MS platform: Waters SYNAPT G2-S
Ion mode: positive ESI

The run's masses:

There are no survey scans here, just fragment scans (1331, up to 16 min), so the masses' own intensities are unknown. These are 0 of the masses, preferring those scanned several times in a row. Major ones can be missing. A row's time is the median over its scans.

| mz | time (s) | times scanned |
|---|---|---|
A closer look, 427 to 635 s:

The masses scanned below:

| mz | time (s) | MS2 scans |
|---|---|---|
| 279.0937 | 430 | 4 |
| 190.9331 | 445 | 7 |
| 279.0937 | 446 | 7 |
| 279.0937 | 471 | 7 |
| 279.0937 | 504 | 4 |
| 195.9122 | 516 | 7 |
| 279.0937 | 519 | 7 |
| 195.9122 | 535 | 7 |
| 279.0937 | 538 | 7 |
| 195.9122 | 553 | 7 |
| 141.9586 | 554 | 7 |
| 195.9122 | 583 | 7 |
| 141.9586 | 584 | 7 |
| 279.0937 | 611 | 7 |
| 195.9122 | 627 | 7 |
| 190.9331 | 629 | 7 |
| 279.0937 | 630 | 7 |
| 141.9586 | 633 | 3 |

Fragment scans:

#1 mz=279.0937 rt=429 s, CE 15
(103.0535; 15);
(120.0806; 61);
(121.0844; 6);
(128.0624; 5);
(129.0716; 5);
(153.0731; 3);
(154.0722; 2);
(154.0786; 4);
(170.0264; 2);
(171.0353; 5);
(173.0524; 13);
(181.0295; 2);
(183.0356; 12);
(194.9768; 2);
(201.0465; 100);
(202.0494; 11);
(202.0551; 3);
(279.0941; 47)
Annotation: Fragments with one fitting formula: 120.0806 C8H10N+.

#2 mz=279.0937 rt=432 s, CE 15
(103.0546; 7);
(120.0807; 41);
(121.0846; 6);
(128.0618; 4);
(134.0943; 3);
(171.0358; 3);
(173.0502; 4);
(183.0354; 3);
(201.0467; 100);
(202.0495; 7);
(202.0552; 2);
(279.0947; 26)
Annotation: Fragments with one fitting formula: 120.0807 C8H10N+.

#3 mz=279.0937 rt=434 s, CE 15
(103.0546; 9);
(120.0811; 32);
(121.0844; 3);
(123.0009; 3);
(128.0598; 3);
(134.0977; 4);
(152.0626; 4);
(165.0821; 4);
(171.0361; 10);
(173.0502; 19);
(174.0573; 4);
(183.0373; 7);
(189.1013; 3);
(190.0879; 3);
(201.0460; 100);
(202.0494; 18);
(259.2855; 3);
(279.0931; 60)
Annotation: Fragments with one fitting formula: 120.0811 C8H10N+.

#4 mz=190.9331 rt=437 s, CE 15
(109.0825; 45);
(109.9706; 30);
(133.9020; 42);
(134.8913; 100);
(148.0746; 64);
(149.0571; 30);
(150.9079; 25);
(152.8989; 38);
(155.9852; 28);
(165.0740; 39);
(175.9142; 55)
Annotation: Reads as inorganic or metal-containing ion. A better scan would help confirm this. Confidence 0.62.

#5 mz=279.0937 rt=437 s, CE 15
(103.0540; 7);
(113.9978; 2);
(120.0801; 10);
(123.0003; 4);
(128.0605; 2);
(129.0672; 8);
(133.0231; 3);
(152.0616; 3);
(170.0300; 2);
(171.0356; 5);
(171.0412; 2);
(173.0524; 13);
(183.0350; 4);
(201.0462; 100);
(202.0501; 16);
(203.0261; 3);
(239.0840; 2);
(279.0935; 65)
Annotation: Fragments with one fitting formula: 120.0801 C8H10N+.

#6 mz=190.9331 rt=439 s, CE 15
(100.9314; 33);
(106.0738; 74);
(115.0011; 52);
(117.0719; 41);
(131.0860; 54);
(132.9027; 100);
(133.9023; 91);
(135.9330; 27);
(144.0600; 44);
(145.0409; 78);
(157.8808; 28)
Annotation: Reads as inorganic or metal-containing ion. A better scan would help confirm this. Confidence 0.53.

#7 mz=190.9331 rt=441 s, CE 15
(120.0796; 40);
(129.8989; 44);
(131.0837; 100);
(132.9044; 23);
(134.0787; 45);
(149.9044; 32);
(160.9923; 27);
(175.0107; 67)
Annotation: Reads as inorganic or metal-containing ion. A better scan would help confirm this. Confidence 0.59.

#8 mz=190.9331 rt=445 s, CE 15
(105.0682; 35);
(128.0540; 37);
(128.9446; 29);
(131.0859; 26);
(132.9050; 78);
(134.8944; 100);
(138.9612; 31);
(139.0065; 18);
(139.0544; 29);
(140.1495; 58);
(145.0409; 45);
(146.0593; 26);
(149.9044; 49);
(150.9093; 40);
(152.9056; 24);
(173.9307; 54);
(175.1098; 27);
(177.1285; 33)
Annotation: Reads as inorganic or metal-containing ion. A better scan would help confirm this. Confidence 0.68.

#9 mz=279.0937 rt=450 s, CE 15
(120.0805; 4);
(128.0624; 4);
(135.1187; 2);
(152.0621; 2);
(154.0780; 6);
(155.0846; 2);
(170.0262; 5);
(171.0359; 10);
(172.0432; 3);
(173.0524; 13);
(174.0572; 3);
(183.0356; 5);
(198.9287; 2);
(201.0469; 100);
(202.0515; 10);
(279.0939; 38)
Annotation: Tentatively Triphenylphosphine oxide, O=P(c1ccccc1)(c1ccccc1)c1ccccc1 (C18H15OP, [M+H]+). Confidence 0.69. Class: Benzene and substituted derivatives.
Ranked candidates for C18H15OP [M+H]+:
Triphenylphosphine oxide, O=P(c1ccccc1)(c1ccccc1)c1ccccc1, p=69%
something else, p=31%
Annotated peaks:
201.0469 = C12H10OP+ loss of C6H6
279.0939 = C18H16OP+ (precursor)

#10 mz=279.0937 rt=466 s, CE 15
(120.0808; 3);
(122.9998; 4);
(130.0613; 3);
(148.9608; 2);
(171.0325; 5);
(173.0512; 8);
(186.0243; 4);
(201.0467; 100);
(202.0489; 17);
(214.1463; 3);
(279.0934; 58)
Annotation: Tentatively Triphenylphosphine oxide, O=P(c1ccccc1)(c1ccccc1)c1ccccc1 or a related isomer (C18H15OP, [M+H]+). Confidence 0.54. Class: Benzene and substituted derivatives.
Ranked candidates for C18H15OP [M+H]+:
Triphenylphosphine oxide, O=P(c1ccccc1)(c1ccccc1)c1ccccc1, p=36%
something else, p=64%
Annotated peaks:
201.0467 = C12H10OP+ loss of C6H6
279.0934 = C18H16OP+ (precursor)

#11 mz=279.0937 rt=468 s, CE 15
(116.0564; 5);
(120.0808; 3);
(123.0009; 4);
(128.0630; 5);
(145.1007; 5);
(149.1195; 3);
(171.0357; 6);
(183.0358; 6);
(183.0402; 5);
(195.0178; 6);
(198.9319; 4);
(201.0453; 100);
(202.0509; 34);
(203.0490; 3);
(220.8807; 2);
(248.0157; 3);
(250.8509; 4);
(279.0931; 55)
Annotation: Formula candidates: C17H15N2S+, score 0.17.

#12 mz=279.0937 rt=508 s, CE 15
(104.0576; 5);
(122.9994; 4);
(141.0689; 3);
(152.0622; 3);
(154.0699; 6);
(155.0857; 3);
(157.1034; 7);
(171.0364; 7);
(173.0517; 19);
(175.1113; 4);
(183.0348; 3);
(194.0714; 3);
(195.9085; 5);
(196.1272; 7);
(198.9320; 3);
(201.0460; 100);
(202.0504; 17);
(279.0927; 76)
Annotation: Tentatively Triphenylphosphine oxide, O=P(c1ccccc1)(c1ccccc1)c1ccccc1 (C18H15OP, [M+H]+). Confidence 0.68.
Ranked candidates for C18H15OP [M+H]+:
Triphenylphosphine oxide, O=P(c1ccccc1)(c1ccccc1)c1ccccc1, p=68%
something else, p=32%
Annotated peaks:
201.0460 = C12H10OP+ loss of C6H6
279.0927 = C18H16OP+ (precursor)

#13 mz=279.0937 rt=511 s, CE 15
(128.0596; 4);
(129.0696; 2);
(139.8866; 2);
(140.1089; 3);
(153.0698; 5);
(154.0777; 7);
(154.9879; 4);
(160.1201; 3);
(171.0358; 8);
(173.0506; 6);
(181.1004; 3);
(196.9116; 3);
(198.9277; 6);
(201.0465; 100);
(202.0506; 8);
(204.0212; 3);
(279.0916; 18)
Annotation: Tentatively Triphenylphosphine oxide, O=P(c1ccccc1)(c1ccccc1)c1ccccc1 (C18H15OP, [M+H]+). Confidence 0.69.
Ranked candidates for C18H15OP [M+H]+:
Triphenylphosphine oxide, O=P(c1ccccc1)(c1ccccc1)c1ccccc1, p=69%
something else, p=31%
Annotated peaks:
201.0465 = C12H10OP+ loss of C6H6
279.0916 = C18H16OP+ (precursor)

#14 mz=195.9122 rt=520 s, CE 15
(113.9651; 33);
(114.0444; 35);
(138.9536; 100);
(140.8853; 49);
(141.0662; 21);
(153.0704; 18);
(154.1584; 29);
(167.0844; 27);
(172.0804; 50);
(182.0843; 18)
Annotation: Unassigned.

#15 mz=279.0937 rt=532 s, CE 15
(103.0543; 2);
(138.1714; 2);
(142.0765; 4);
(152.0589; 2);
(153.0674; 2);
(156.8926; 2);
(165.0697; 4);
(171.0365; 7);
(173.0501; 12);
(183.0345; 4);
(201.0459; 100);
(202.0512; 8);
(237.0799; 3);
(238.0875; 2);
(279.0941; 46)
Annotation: Tentatively Triphenylphosphine oxide, O=P(c1ccccc1)(c1ccccc1)c1ccccc1 or a related isomer (C18H15OP, [M+H]+). Confidence 0.53.
Ranked candidates for C18H15OP [M+H]+:
Triphenylphosphine oxide, O=P(c1ccccc1)(c1ccccc1)c1ccccc1, p=35%
5-phenyl-8,9-dihydrobenzo[b]phosphindole 5-oxide, O=P1(c2ccccc2)C2=C(CCC=C2)c2ccccc21, p=3%
something else, p=62%
Annotated peaks:
201.0459 = C12H10OP+ loss of C6H6
279.0941 = C18H16OP+ (precursor)

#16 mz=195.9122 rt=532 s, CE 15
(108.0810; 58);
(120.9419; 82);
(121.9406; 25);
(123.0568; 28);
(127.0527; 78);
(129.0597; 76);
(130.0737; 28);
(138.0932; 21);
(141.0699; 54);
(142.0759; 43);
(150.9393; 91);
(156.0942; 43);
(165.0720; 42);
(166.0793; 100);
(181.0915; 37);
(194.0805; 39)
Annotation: Not annotated.

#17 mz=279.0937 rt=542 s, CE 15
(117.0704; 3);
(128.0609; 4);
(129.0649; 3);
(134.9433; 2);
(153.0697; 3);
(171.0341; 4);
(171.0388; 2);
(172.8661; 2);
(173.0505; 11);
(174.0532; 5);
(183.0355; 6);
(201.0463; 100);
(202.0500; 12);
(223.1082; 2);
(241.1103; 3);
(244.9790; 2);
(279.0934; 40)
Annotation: Tentatively Triphenylphosphine oxide, O=P(c1ccccc1)(c1ccccc1)c1ccccc1 (C18H15OP, [M+H]+). Confidence 0.69. Class: Benzene and substituted derivatives.
Ranked candidates for C18H15OP [M+H]+:
Triphenylphosphine oxide, O=P(c1ccccc1)(c1ccccc1)c1ccccc1, p=69%
something else, p=31%
Annotated peaks:
201.0463 = C12H10OP+ loss of C6H6
279.0934 = C18H16OP+ (precursor)

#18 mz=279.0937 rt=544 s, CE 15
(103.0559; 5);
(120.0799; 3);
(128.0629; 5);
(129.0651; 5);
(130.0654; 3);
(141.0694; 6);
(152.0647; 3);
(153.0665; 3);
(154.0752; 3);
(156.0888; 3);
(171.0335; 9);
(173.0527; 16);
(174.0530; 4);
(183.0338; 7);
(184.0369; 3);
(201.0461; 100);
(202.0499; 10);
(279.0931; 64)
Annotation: Fragments with one fitting formula: 141.0694 C11H9+, 129.0651 C5H9N2O2+.

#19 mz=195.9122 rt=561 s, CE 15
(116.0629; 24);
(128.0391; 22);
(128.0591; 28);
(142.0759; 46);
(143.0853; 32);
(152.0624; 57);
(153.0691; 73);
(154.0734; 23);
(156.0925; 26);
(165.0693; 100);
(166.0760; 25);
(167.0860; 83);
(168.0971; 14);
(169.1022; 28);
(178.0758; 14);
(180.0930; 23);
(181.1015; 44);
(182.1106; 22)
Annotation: Unknown.

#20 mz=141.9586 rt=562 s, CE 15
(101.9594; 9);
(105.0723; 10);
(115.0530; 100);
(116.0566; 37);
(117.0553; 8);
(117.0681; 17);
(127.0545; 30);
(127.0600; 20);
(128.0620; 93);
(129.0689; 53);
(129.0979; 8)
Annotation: Unassigned.

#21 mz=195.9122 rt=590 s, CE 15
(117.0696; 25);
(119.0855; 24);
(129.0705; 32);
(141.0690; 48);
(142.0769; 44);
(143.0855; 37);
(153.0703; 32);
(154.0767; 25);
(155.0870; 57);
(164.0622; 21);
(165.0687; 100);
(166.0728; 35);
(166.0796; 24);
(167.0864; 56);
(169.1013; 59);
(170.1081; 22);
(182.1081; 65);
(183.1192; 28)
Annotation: Unassigned.

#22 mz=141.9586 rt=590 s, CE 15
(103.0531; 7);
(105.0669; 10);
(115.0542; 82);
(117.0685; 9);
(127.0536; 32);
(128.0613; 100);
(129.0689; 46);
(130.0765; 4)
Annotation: No confident match or formula.

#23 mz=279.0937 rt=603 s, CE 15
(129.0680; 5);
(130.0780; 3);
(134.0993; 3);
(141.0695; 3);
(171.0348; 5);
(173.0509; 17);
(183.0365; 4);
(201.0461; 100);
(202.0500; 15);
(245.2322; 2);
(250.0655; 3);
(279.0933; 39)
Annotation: Tentatively Triphenylphosphine oxide, O=P(c1ccccc1)(c1ccccc1)c1ccccc1 (C18H15OP, [M+H]+). Confidence 0.70. Class: Benzene and substituted derivatives.
Ranked candidates for C18H15OP [M+H]+:
Triphenylphosphine oxide, O=P(c1ccccc1)(c1ccccc1)c1ccccc1, p=70%
something else, p=30%
Annotated peaks:
201.0461 = C12H10OP+ loss of C6H6
279.0933 = C18H16OP+ (precursor)

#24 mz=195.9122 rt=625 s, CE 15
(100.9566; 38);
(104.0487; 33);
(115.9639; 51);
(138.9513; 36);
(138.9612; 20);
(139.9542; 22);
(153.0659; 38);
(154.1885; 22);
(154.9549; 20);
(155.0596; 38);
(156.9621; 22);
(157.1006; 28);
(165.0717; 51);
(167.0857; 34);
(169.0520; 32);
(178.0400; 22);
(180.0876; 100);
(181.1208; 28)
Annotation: Not annotated.

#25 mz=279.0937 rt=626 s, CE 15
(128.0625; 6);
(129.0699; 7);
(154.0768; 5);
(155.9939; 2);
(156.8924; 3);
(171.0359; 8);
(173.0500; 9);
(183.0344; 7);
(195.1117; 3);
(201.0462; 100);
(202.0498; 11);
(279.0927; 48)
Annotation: Likely Triphenylphosphine oxide, O=P(c1ccccc1)(c1ccccc1)c1ccccc1 (C18H15OP, [M+H]+). Confidence 0.70.
Ranked candidates for C18H15OP [M+H]+:
Triphenylphosphine oxide, O=P(c1ccccc1)(c1ccccc1)c1ccccc1, p=70%
something else, p=30%
Annotated peaks:
201.0462 = C12H10OP+ loss of C6H6
279.0927 = C18H16OP+ (precursor)

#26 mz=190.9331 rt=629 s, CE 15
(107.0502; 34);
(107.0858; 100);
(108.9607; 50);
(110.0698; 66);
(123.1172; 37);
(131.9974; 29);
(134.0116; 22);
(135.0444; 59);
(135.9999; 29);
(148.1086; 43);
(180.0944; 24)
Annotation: Not annotated.

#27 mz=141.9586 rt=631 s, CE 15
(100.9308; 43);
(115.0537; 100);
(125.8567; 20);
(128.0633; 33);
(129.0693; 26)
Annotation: No annotation.

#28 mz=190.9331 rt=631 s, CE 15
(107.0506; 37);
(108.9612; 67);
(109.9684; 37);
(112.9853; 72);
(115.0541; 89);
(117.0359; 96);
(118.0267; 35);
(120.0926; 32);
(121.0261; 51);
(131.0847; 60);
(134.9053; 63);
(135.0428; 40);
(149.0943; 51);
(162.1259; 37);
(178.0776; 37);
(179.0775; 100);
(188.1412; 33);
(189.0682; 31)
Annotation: Unassigned.

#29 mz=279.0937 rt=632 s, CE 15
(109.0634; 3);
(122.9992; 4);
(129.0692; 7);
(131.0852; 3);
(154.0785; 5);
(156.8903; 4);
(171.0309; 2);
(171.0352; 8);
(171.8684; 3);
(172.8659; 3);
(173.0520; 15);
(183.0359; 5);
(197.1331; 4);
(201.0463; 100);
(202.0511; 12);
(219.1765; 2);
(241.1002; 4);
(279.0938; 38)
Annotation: Tentatively Triphenylphosphine oxide, O=P(c1ccccc1)(c1ccccc1)c1ccccc1 (C18H15OP, [M+H]+). Confidence 0.68.
Ranked candidates for C18H15OP [M+H]+:
Triphenylphosphine oxide, O=P(c1ccccc1)(c1ccccc1)c1ccccc1, p=68%
something else, p=32%
Annotated peaks:
201.0463 = C12H10OP+ loss of C6H6
279.0938 = C18H16OP+ (precursor)

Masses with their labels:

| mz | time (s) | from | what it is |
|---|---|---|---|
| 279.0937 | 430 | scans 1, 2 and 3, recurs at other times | unknown (perhaps background, or a peak's tail) |
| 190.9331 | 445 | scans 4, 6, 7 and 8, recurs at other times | probably an inorganic or metal-containing ion (perhaps background, or a peak's tail) |
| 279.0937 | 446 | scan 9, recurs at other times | tentatively Triphenylphosphine oxide, C18H15OP [M+H]+, usually a lab contaminant (perhaps background, or a peak's tail) |
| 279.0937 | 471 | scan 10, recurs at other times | tentatively Triphenylphosphine oxide or an isomer, C18H15OP [M+H]+, usually a lab contaminant (perhaps background, or a peak's tail) |
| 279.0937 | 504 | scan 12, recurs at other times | tentatively Triphenylphosphine oxide, C18H15OP [M+H]+, usually a lab contaminant (perhaps background, or a peak's tail) |
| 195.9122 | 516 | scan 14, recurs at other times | unknown (perhaps background, or a peak's tail) |
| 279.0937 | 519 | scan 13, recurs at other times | tentatively Triphenylphosphine oxide, C18H15OP [M+H]+, usually a lab contaminant (perhaps background, or a peak's tail) |
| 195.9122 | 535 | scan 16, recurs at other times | unknown (perhaps background, or a peak's tail) |
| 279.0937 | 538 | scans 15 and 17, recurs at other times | tentatively Triphenylphosphine oxide or an isomer, C18H15OP [M+H]+, usually a lab contaminant (perhaps background, or a peak's tail) |
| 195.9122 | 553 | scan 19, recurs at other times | unknown (perhaps background, or a peak's tail) |
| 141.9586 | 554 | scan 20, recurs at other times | unknown (perhaps background, or a peak's tail) |
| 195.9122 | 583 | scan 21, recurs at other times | unknown (perhaps background, or a peak's tail) |
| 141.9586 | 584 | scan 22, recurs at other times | unknown (perhaps background, or a peak's tail) |
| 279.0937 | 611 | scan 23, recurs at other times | tentatively Triphenylphosphine oxide, C18H15OP [M+H]+, usually a lab contaminant (perhaps background, or a peak's tail) |
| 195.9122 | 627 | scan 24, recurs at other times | unknown (perhaps background, or a peak's tail) |
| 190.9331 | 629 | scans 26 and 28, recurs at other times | unknown (perhaps background, or a peak's tail) |
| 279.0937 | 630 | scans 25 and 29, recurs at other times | likely Triphenylphosphine oxide, C18H15OP [M+H]+, usually a lab contaminant (perhaps background, or a peak's tail) |
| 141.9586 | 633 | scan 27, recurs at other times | unknown (perhaps background, or a peak's tail) |